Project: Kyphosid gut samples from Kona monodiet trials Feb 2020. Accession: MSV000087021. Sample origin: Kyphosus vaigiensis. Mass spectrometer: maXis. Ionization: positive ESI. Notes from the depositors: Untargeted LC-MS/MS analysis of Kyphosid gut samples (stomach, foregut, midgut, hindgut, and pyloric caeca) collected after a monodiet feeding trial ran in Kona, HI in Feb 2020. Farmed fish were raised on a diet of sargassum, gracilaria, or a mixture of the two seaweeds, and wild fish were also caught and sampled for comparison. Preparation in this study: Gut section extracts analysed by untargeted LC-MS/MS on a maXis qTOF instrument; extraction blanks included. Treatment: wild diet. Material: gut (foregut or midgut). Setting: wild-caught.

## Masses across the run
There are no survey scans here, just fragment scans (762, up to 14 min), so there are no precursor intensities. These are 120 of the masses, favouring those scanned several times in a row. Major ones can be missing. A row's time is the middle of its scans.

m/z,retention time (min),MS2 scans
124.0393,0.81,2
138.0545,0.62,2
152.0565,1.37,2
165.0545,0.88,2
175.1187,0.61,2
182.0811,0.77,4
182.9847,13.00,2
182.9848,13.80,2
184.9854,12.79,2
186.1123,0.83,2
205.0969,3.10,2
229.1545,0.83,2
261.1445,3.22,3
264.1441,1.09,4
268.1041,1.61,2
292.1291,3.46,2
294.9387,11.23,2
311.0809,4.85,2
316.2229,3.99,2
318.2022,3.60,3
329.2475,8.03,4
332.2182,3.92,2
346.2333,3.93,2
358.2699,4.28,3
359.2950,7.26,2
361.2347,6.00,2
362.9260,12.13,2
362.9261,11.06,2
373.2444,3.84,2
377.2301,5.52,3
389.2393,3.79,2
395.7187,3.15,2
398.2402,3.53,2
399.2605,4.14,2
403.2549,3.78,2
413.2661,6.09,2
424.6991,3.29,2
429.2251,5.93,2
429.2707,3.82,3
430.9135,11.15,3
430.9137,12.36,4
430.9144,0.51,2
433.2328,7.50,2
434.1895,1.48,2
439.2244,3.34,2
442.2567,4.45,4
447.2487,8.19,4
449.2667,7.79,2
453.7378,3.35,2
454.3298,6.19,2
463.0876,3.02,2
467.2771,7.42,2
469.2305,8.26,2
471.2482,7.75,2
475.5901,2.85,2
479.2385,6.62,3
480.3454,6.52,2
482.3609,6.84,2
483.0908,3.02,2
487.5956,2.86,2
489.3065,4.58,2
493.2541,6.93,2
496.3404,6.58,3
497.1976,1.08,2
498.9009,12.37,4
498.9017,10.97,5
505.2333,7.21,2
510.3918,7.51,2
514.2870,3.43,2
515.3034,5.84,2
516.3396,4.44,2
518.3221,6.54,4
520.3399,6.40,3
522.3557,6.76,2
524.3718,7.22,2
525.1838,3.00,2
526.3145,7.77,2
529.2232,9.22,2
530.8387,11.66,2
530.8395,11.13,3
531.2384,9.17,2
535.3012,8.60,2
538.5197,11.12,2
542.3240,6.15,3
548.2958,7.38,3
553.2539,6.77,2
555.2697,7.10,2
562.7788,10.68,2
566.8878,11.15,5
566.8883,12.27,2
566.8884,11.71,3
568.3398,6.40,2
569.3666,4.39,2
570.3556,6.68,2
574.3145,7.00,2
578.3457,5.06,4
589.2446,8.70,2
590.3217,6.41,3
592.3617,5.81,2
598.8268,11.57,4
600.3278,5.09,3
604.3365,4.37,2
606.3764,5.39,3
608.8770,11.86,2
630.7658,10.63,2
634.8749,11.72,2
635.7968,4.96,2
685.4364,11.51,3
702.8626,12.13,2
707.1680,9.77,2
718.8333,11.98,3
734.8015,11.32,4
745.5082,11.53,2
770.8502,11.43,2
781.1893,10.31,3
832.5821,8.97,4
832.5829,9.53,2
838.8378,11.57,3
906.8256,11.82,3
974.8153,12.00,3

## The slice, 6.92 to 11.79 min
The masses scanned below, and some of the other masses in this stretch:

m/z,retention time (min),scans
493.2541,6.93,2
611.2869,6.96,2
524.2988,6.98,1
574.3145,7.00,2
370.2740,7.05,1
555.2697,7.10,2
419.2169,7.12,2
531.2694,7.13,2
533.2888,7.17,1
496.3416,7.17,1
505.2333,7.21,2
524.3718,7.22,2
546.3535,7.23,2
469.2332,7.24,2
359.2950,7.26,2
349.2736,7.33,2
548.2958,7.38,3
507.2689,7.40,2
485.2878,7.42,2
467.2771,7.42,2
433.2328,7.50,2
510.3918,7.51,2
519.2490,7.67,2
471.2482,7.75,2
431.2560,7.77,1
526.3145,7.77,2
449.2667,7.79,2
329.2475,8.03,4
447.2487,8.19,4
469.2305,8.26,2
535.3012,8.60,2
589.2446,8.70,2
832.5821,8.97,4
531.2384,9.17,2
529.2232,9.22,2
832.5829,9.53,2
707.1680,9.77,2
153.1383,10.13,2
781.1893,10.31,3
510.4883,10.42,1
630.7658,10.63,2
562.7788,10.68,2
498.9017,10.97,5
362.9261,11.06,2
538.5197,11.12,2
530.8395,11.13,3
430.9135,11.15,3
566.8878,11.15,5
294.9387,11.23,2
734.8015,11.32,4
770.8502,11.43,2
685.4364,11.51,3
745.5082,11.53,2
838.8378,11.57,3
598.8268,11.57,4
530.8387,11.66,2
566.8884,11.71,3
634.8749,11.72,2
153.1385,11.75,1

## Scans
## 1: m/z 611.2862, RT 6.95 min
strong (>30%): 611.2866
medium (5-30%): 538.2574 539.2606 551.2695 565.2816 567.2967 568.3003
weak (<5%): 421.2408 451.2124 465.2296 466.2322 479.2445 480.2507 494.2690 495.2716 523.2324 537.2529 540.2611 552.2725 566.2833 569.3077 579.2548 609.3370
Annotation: C35H39N4O6+; most likely C35H38N4O6 as [M+H]+. No structure assigned. Estimated probability 0.96.
Peak formulas, by exact mass: m/z 465.2296 C29H29N4O2+; m/z 466.2322 C26H32N3O5+; m/z 479.2445 C30H31N4O2+; m/z 494.2690 C33H36NO3+; m/z 537.2529 C34H35NO5+•; m/z 565.2816 C34H37N4O4+ (loss of CH2O2); m/z 567.2967 C34H39N4O4+ (loss of CO2); m/z 611.2866 C35H39N4O6+ precursor

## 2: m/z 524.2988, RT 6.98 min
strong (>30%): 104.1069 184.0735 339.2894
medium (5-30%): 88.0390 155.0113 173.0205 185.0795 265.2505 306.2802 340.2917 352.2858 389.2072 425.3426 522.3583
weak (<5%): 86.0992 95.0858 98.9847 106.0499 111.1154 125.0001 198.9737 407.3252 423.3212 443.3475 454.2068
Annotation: Lipid LPS 18:1 (C24H46NO9P, [M+H]+); chains and positions are not fixed. Estimated probability 0.97.
Peak formulas, by exact mass: m/z 88.0390 C3H6NO2+; m/z 95.0858 C7H11+; m/z 98.9847 H4O4P+; m/z 104.1069 C5H14NO+; m/z 106.0499 C3H8NO3+; m/z 125.0001 C2H6O4P+; m/z 155.0113 C3H8O5P+; m/z 173.0205 C3H10O6P+; m/z 184.0735 C5H15NO4P+; m/z 306.2802 C20H36NO+; m/z 339.2894 C21H39O3+; m/z 352.2858 C21H38NO3+

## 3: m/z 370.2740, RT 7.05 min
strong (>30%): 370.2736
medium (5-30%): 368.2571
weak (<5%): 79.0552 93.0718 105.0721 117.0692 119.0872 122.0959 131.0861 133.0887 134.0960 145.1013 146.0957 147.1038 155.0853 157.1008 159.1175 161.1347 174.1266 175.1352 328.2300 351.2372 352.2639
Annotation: The ion is C24H36NO2+. Estimated probability 0.99.
Peak formulas, by exact mass: m/z 79.0552 C6H7+; m/z 117.0692 C9H9+; m/z 122.0959 C8H12N+; m/z 131.0861 C10H11+; m/z 134.0960 C9H12N+; m/z 145.1013 C11H13+; m/z 146.0957 C10H12N+; m/z 147.1038 C10H13N+•; m/z 155.0853 C12H11+; m/z 157.1008 C12H13+; m/z 159.1175 C12H15+; m/z 175.1352 C12H17N+•; m/z 352.2639 C24H34NO+ (loss of H2O); m/z 370.2736 C24H36NO2+ precursor

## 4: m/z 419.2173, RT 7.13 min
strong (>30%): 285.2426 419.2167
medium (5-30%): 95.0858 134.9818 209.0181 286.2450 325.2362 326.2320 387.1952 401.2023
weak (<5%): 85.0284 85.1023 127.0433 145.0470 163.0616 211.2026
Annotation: C18H37NaO7P+; most likely C18H37O7P as [M+Na]+. No structure assigned. Estimated probability 0.86. Likely class: Glycerophospholipids.
Peak formulas, by exact mass: m/z 85.0284 C4H5O2+; m/z 95.0858 C7H11+; m/z 134.9818 CH5NaO4P+; m/z 145.0470 C4H10NaO4+; m/z 209.0181 C4H11NaO6P+; m/z 285.2426 C17H33O3+; m/z 325.2362 C17H34NaO4+ (loss of CH3O3P); m/z 419.2167 C18H37NaO7P+ precursor
Candidates for C18H37O7P [M+Na]+, with the chance of each: 0.15 CCCCCCCCCCCCCC(=O)OCC(O)COP(=O)(O)OC (in silico); 0.04 CCCCCCCCCCCCCC(=O)OC(CO)COP(=O)(O)OC (in silico); 0.81 not listed

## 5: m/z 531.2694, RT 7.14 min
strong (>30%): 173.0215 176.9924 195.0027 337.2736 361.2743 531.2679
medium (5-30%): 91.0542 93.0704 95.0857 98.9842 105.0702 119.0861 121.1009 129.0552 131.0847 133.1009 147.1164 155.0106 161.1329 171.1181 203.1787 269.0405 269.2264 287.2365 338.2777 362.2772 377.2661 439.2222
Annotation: The ion is C24H45NaO9P+. This ion alone may not settle the call. Estimated probability 0.91.
Peak formulas, by exact mass: m/z 91.0542 C7H7+; m/z 93.0704 C7H9+; m/z 95.0857 C7H11+; m/z 105.0702 C8H9+; m/z 119.0861 C9H11+; m/z 121.1009 C9H13+; m/z 129.0552 C6H9O3+; m/z 131.0847 C10H11+; m/z 133.1009 C10H13+; m/z 147.1164 C11H15+; m/z 161.1329 C12H17+; m/z 176.9924 C3H7NaO5P+; m/z 195.0027 C3H9NaO6P+; m/z 203.1787 C15H23+; m/z 269.0405 C6H15NaO8P+; m/z 269.2264 C20H29+; m/z 287.2365 C20H31O+; m/z 337.2736 C21H37O3+; m/z 361.2743 C23H37O3+; m/z 377.2661 C21H38NaO4+; m/z 439.2222 C21H37NaO6P+ (loss of C3H8O3); m/z 531.2679 C24H45NaO9P+ precursor

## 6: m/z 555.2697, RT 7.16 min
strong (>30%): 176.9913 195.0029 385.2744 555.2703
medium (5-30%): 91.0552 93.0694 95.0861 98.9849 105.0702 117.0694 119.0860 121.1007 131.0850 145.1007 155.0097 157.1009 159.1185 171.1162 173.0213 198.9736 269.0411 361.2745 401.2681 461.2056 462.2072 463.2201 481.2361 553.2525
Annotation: Probably LPG 20:4, C26H45O9P, as [M+Na]+. Estimated probability 0.80.
Peak formulas, by exact mass: m/z 91.0552 C7H7+; m/z 93.0694 C7H9+; m/z 95.0861 C7H11+; m/z 105.0702 C8H9+; m/z 117.0694 C9H9+; m/z 119.0860 C9H11+; m/z 121.1007 C9H13+; m/z 131.0850 C10H11+; m/z 145.1007 C11H13+; m/z 157.1009 C12H13+; m/z 171.1162 C13H15+; m/z 195.0029 C3H9NaO6P+; m/z 361.2745 C23H37O3+; m/z 385.2744 C25H37O3+; m/z 401.2681 C25H37O4+; m/z 481.2361 C25H38O7P+; m/z 555.2703 C26H45NaO9P+ precursor

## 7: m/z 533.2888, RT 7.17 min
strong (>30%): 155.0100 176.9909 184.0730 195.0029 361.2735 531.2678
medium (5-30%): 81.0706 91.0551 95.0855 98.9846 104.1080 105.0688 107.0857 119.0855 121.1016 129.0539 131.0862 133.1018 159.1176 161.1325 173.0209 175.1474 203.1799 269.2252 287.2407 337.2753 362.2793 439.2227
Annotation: Elutes with scan 6, and the two masses fit one molecule, C26H45O9P, as [M+Na]+ there and [M+H]+ here. Without that clue: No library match. No formula scored well. Low-mass fragments fit 161.1325 C12H17+, 133.1018 C10H13+, 131.0862 C10H11+, 121.1016 C9H13+, 119.0855 C9H11+, 107.0857 C8H11+, 95.0855 C7H11+.

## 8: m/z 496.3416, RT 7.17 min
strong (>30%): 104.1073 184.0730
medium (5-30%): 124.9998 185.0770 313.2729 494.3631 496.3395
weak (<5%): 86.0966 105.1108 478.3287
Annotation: [M+H]+ of LPC 16:0, C24H50NO7P (rule-based lipid annotation).
Peak formulas, by exact mass: m/z 86.0966 C5H12N+; m/z 104.1073 C5H14NO+; m/z 124.9998 C2H6O4P+; m/z 184.0730 C5H15NO4P+; m/z 313.2729 C19H37O3+; m/z 478.3287 C24H49NO6P+ (loss of H2O); m/z 496.3395 C24H51NO7P+ precursor

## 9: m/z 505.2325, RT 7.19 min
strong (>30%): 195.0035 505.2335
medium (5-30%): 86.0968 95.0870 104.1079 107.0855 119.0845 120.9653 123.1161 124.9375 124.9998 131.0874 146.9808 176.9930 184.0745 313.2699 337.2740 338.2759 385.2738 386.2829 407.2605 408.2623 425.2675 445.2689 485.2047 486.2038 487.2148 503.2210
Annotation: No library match. No formula scored well. Mass differences fit HPO3 to 425.2675. Low-mass fragments fit 107.0855 C8H11+, 86.0968 C5H12N+.

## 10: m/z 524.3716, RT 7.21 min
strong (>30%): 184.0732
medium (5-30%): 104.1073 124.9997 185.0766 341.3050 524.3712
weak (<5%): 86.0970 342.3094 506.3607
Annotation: Level 3: LPC 18:0 | C26H54NO7P | [M+H]+. The spectrum gives chain length, not branching or attachment site.
Peak formulas, by exact mass: m/z 86.0970 C5H12N+; m/z 104.1073 C5H14NO+; m/z 124.9997 C2H6O4P+; m/z 184.0732 C5H15NO4P+; m/z 341.3050 C21H41O3+; m/z 506.3607 C26H53NO6P+ (loss of H2O); m/z 524.3712 C26H55NO7P+ precursor

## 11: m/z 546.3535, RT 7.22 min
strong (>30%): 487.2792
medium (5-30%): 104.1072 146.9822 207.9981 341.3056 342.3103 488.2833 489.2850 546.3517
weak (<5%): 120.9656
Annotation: Appears at about the same time as scan 10, and together they fit one molecule, C26H54NO7P, as [M+H]+ there and [M+Na]+ here. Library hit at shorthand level: LPC 18:0 | C26H54NO7P | [M+Na]+.
Peak formulas, by exact mass: m/z 104.1072 C5H14NO+; m/z 146.9822 C2H5NaO4P+; m/z 341.3056 C21H41O3+; m/z 487.2792 C23H45NaO7P+ (loss of C3H9N); m/z 546.3517 C26H54NNaO7P+ precursor

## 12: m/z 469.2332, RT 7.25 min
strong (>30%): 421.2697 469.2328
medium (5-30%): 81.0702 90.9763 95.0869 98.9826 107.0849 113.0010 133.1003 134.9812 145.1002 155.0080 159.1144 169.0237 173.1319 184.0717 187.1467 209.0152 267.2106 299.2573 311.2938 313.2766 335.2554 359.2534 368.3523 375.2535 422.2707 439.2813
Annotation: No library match. No formula scored well. Low-mass fragments fit 173.1319 C13H17+, 81.0702 C6H9+.

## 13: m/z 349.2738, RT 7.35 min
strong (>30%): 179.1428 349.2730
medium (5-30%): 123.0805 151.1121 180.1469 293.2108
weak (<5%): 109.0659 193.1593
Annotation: C22H37O3+; most likely C22H36O3 as [M+H]+. No structure assigned. Estimated probability 0.95.
Peak formulas, by exact mass: m/z 123.0805 C8H11O+; m/z 151.1121 C10H15O+; m/z 179.1428 C12H19O+; m/z 293.2108 C18H29O3+ (loss of C4H8); m/z 349.2730 C22H37O3+ precursor
Candidates for C22H36O3 [M+H]+, with the chance of each: 0.50 12,15-Epoxy-13,14-dimethyleicosa-10,12,14-trienoic acid, CCCCCc1oc(C=CCCCCCCCCC(=O)O)c(C)c1C; 0.04 10-(4-octylfuran-3-yl)dec-8-enoic acid, CCCCCCCCc1cocc1CC=CCCCCCCC(=O)O; 0.46 not listed

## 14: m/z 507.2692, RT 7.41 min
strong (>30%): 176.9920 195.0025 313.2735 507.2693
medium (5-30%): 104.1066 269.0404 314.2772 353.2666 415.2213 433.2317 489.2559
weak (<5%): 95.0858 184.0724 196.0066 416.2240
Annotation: Lipid LPG 16:0 (C22H45O9P, [M+Na]+); chains and positions are not fixed. Estimated probability 0.91.
Peak formulas, by exact mass: m/z 176.9920 C3H7NaO5P+; m/z 195.0025 C3H9NaO6P+; m/z 269.0404 C6H15NaO8P+; m/z 313.2735 C19H37O3+; m/z 353.2666 C19H38NaO4+; m/z 415.2213 C19H37NaO6P+ (loss of C3H8O3); m/z 433.2317 C19H39NaO7P+ (loss of C3H6O2); m/z 507.2693 C22H45NaO9P+ precursor

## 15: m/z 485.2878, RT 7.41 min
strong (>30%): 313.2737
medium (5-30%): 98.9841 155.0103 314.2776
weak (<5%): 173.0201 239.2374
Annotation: Comes out with scan 14, and together they fit one molecule, C22H45O9P, as [M+Na]+ there and [M+H]+ here. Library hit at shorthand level: LPG 16:0 | C22H45O9P | [M+H]+.
Peak formulas, by exact mass: m/z 155.0103 C3H8O5P+; m/z 173.0201 C3H10O6P+; m/z 239.2374 C16H31O+; m/z 313.2737 C19H37O3+

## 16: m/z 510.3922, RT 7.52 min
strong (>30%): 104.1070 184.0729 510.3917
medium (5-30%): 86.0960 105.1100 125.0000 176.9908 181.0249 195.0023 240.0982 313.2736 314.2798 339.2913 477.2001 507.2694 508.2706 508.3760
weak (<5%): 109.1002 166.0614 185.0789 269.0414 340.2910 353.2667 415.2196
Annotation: Probably LPC O-18:0, C26H56NO6P, as [M+H]+. Estimated probability 0.71.
Peak formulas, by exact mass: m/z 86.0960 C5H12N+; m/z 104.1070 C5H14NO+; m/z 125.0000 C2H6O4P+; m/z 184.0729 C5H15NO4P+; m/z 313.2736 C19H37O3+; m/z 510.3917 C26H57NO6P+ precursor

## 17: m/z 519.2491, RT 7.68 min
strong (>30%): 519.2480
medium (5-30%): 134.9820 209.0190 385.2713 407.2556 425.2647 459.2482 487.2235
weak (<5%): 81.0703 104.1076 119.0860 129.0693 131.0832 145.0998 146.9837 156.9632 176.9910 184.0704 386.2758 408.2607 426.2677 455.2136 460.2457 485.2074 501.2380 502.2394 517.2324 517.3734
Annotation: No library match. No formula scored well. Mass differences fit H2O to 501.2380, CH4O to 487.2235. Low-mass fragments fit 129.0693 C10H9+, 119.0860 C9H11+, 104.1076 C5H14NO+, 81.0703 C6H9+.

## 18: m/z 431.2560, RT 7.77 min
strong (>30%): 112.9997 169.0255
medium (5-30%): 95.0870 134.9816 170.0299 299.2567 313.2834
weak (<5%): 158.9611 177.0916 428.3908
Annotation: Ion formula probably C27H36NaO3+. This ion alone may not settle the call. Estimated probability 0.79.
Peak formulas, by exact mass: m/z 169.0255 C9H6NaO2+; m/z 177.0916 C11H13O2+

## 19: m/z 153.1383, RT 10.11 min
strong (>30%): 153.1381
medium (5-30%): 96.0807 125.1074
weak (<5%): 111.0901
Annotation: The ion is C9H17N2+. Estimated probability 0.99. Likely class: Azepanes.
Peak formulas, by exact mass: m/z 96.0807 C6H10N+ (loss of C3H7N); m/z 125.1074 C7H13N2+ (loss of C2H4); m/z 153.1381 C9H17N2+ precursor

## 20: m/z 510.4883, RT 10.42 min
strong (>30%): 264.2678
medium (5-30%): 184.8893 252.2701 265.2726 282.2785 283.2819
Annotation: Fragments are those of a ceramide. Mass fits Cer 18:1;O2/14:0, C32H63NO3, as [M+H]+.
Peak formulas, by exact mass: m/z 264.2678 C18H34N+; m/z 282.2785 C18H36NO+

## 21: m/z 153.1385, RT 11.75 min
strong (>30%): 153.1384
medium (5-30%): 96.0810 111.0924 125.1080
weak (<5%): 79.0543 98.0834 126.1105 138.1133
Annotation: The ion is C9H17N2+. Estimated probability 1.00. Likely class: Azepanes.
Peak formulas, by exact mass: m/z 79.0543 C6H7+ (loss of C3H10N2); m/z 96.0810 C6H10N+ (loss of C3H7N); m/z 111.0924 C6H11N2+ (loss of C3H6); m/z 125.1080 C7H13N2+ (loss of C2H4); m/z 153.1384 C9H17N2+ precursor

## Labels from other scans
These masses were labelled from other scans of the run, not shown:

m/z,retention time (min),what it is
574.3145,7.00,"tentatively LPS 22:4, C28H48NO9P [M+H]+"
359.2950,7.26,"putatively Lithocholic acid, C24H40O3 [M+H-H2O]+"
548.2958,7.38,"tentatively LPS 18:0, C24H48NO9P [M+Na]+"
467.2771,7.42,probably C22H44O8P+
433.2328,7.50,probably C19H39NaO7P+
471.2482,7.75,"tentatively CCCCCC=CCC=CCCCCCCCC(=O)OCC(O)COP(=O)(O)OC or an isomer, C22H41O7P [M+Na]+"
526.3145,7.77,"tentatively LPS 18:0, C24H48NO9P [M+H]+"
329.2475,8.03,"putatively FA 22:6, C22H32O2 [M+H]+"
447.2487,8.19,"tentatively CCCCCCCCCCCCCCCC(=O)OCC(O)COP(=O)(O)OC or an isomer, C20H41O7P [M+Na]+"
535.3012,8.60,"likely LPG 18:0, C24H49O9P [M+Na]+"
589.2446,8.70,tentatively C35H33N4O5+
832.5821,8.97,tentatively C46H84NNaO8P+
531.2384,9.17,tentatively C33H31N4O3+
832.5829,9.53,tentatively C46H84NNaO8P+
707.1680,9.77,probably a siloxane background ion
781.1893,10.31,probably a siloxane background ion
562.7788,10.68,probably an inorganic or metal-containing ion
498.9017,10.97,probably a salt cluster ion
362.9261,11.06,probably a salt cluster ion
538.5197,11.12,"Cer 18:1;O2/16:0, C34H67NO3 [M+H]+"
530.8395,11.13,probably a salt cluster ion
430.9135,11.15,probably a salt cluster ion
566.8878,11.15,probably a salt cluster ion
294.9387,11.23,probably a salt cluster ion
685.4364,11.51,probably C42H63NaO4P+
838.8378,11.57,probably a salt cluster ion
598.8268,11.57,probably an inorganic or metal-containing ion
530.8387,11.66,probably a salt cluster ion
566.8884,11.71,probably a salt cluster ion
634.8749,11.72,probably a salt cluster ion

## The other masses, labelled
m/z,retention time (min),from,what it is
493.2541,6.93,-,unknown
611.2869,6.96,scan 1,probably C35H38N4O6 [M+H]+
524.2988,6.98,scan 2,"LPS 18:1, C24H46NO9P [M+H]+"
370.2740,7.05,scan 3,C24H36NO2+
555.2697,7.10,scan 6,"likely LPG 20:4, C26H45O9P [M+Na]+"
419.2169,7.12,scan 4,probably C18H37O7P [M+Na]+
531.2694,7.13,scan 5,probably C24H45NaO9P+
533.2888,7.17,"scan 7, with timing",probably [M+H]+ of the molecule that gives 555.2697 (likely LPG 20:4)
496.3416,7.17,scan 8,"LPC 16:0, C24H50NO7P [M+H]+"
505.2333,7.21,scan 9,unknown
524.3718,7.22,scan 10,"LPC 18:0, C26H54NO7P [M+H]+"
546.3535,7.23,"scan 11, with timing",probably [M+Na]+ of the molecule that gives 524.3718 (LPC 18:0)
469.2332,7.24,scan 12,unknown
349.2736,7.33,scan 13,probably C22H36O3 [M+H]+
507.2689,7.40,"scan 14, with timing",probably [M+Na]+ of the molecule that gives 485.2878 (putatively LPG 16:0)
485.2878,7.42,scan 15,"putatively LPG 16:0, C22H45O9P [M+H]+"
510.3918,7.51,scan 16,"likely LPC O-18:0, C26H56NO6P [M+H]+"
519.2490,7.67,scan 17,unknown
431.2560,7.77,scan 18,tentatively C27H36NaO3+
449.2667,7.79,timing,probably [M+H]+ of the molecule that gives 471.2482 (tentatively CCCCCC=CCC=CCCCCCCCC(=O)OCC(O)COP(=O)(O)OC or an isomer)
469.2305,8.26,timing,probably [M+2Na-H]+ of the molecule that gives 447.2487 (tentatively CCCCCCCCCCCCCCCC(=O)OCC(O)COP(=O)(O)OC or an isomer)
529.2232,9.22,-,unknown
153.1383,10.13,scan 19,C9H17N2+
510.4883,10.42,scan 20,"Cer 18:1;O2/14:0, C32H63NO3 [M+H]+"
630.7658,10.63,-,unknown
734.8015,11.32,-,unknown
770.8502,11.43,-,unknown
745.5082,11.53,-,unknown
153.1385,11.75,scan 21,C9H17N2+

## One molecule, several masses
- At 7.10 min, 2 masses probably come from one molecule, likely LPG 20:4 (C26H45O9P): 555.2697 [M+Na]+ and 533.2888 [M+H]+.
- At 7.22 min, 2 masses probably come from one molecule, LPC 18:0 (C26H54NO7P): 524.3718 [M+H]+ and 546.3535 [M+Na]+.
- At 7.42 min, 2 masses probably come from one molecule, putatively LPG 16:0 (C22H45O9P): 485.2878 [M+H]+ and 507.2689 [M+Na]+.
- At 7.75 min, 2 masses probably come from one molecule, tentatively CCCCCC=CCC=CCCCCCCCC(=O)OCC(O)COP(=O)(O)OC or an isomer (C22H41O7P): 471.2482 [M+Na]+ and 449.2667 [M+H]+.
- At 8.19 min, 2 masses probably come from one molecule, tentatively CCCCCCCCCCCCCCCC(=O)OCC(O)COP(=O)(O)OC or an isomer (C20H41O7P): 447.2487 [M+Na]+ and 469.2305 [M+2Na-H]+.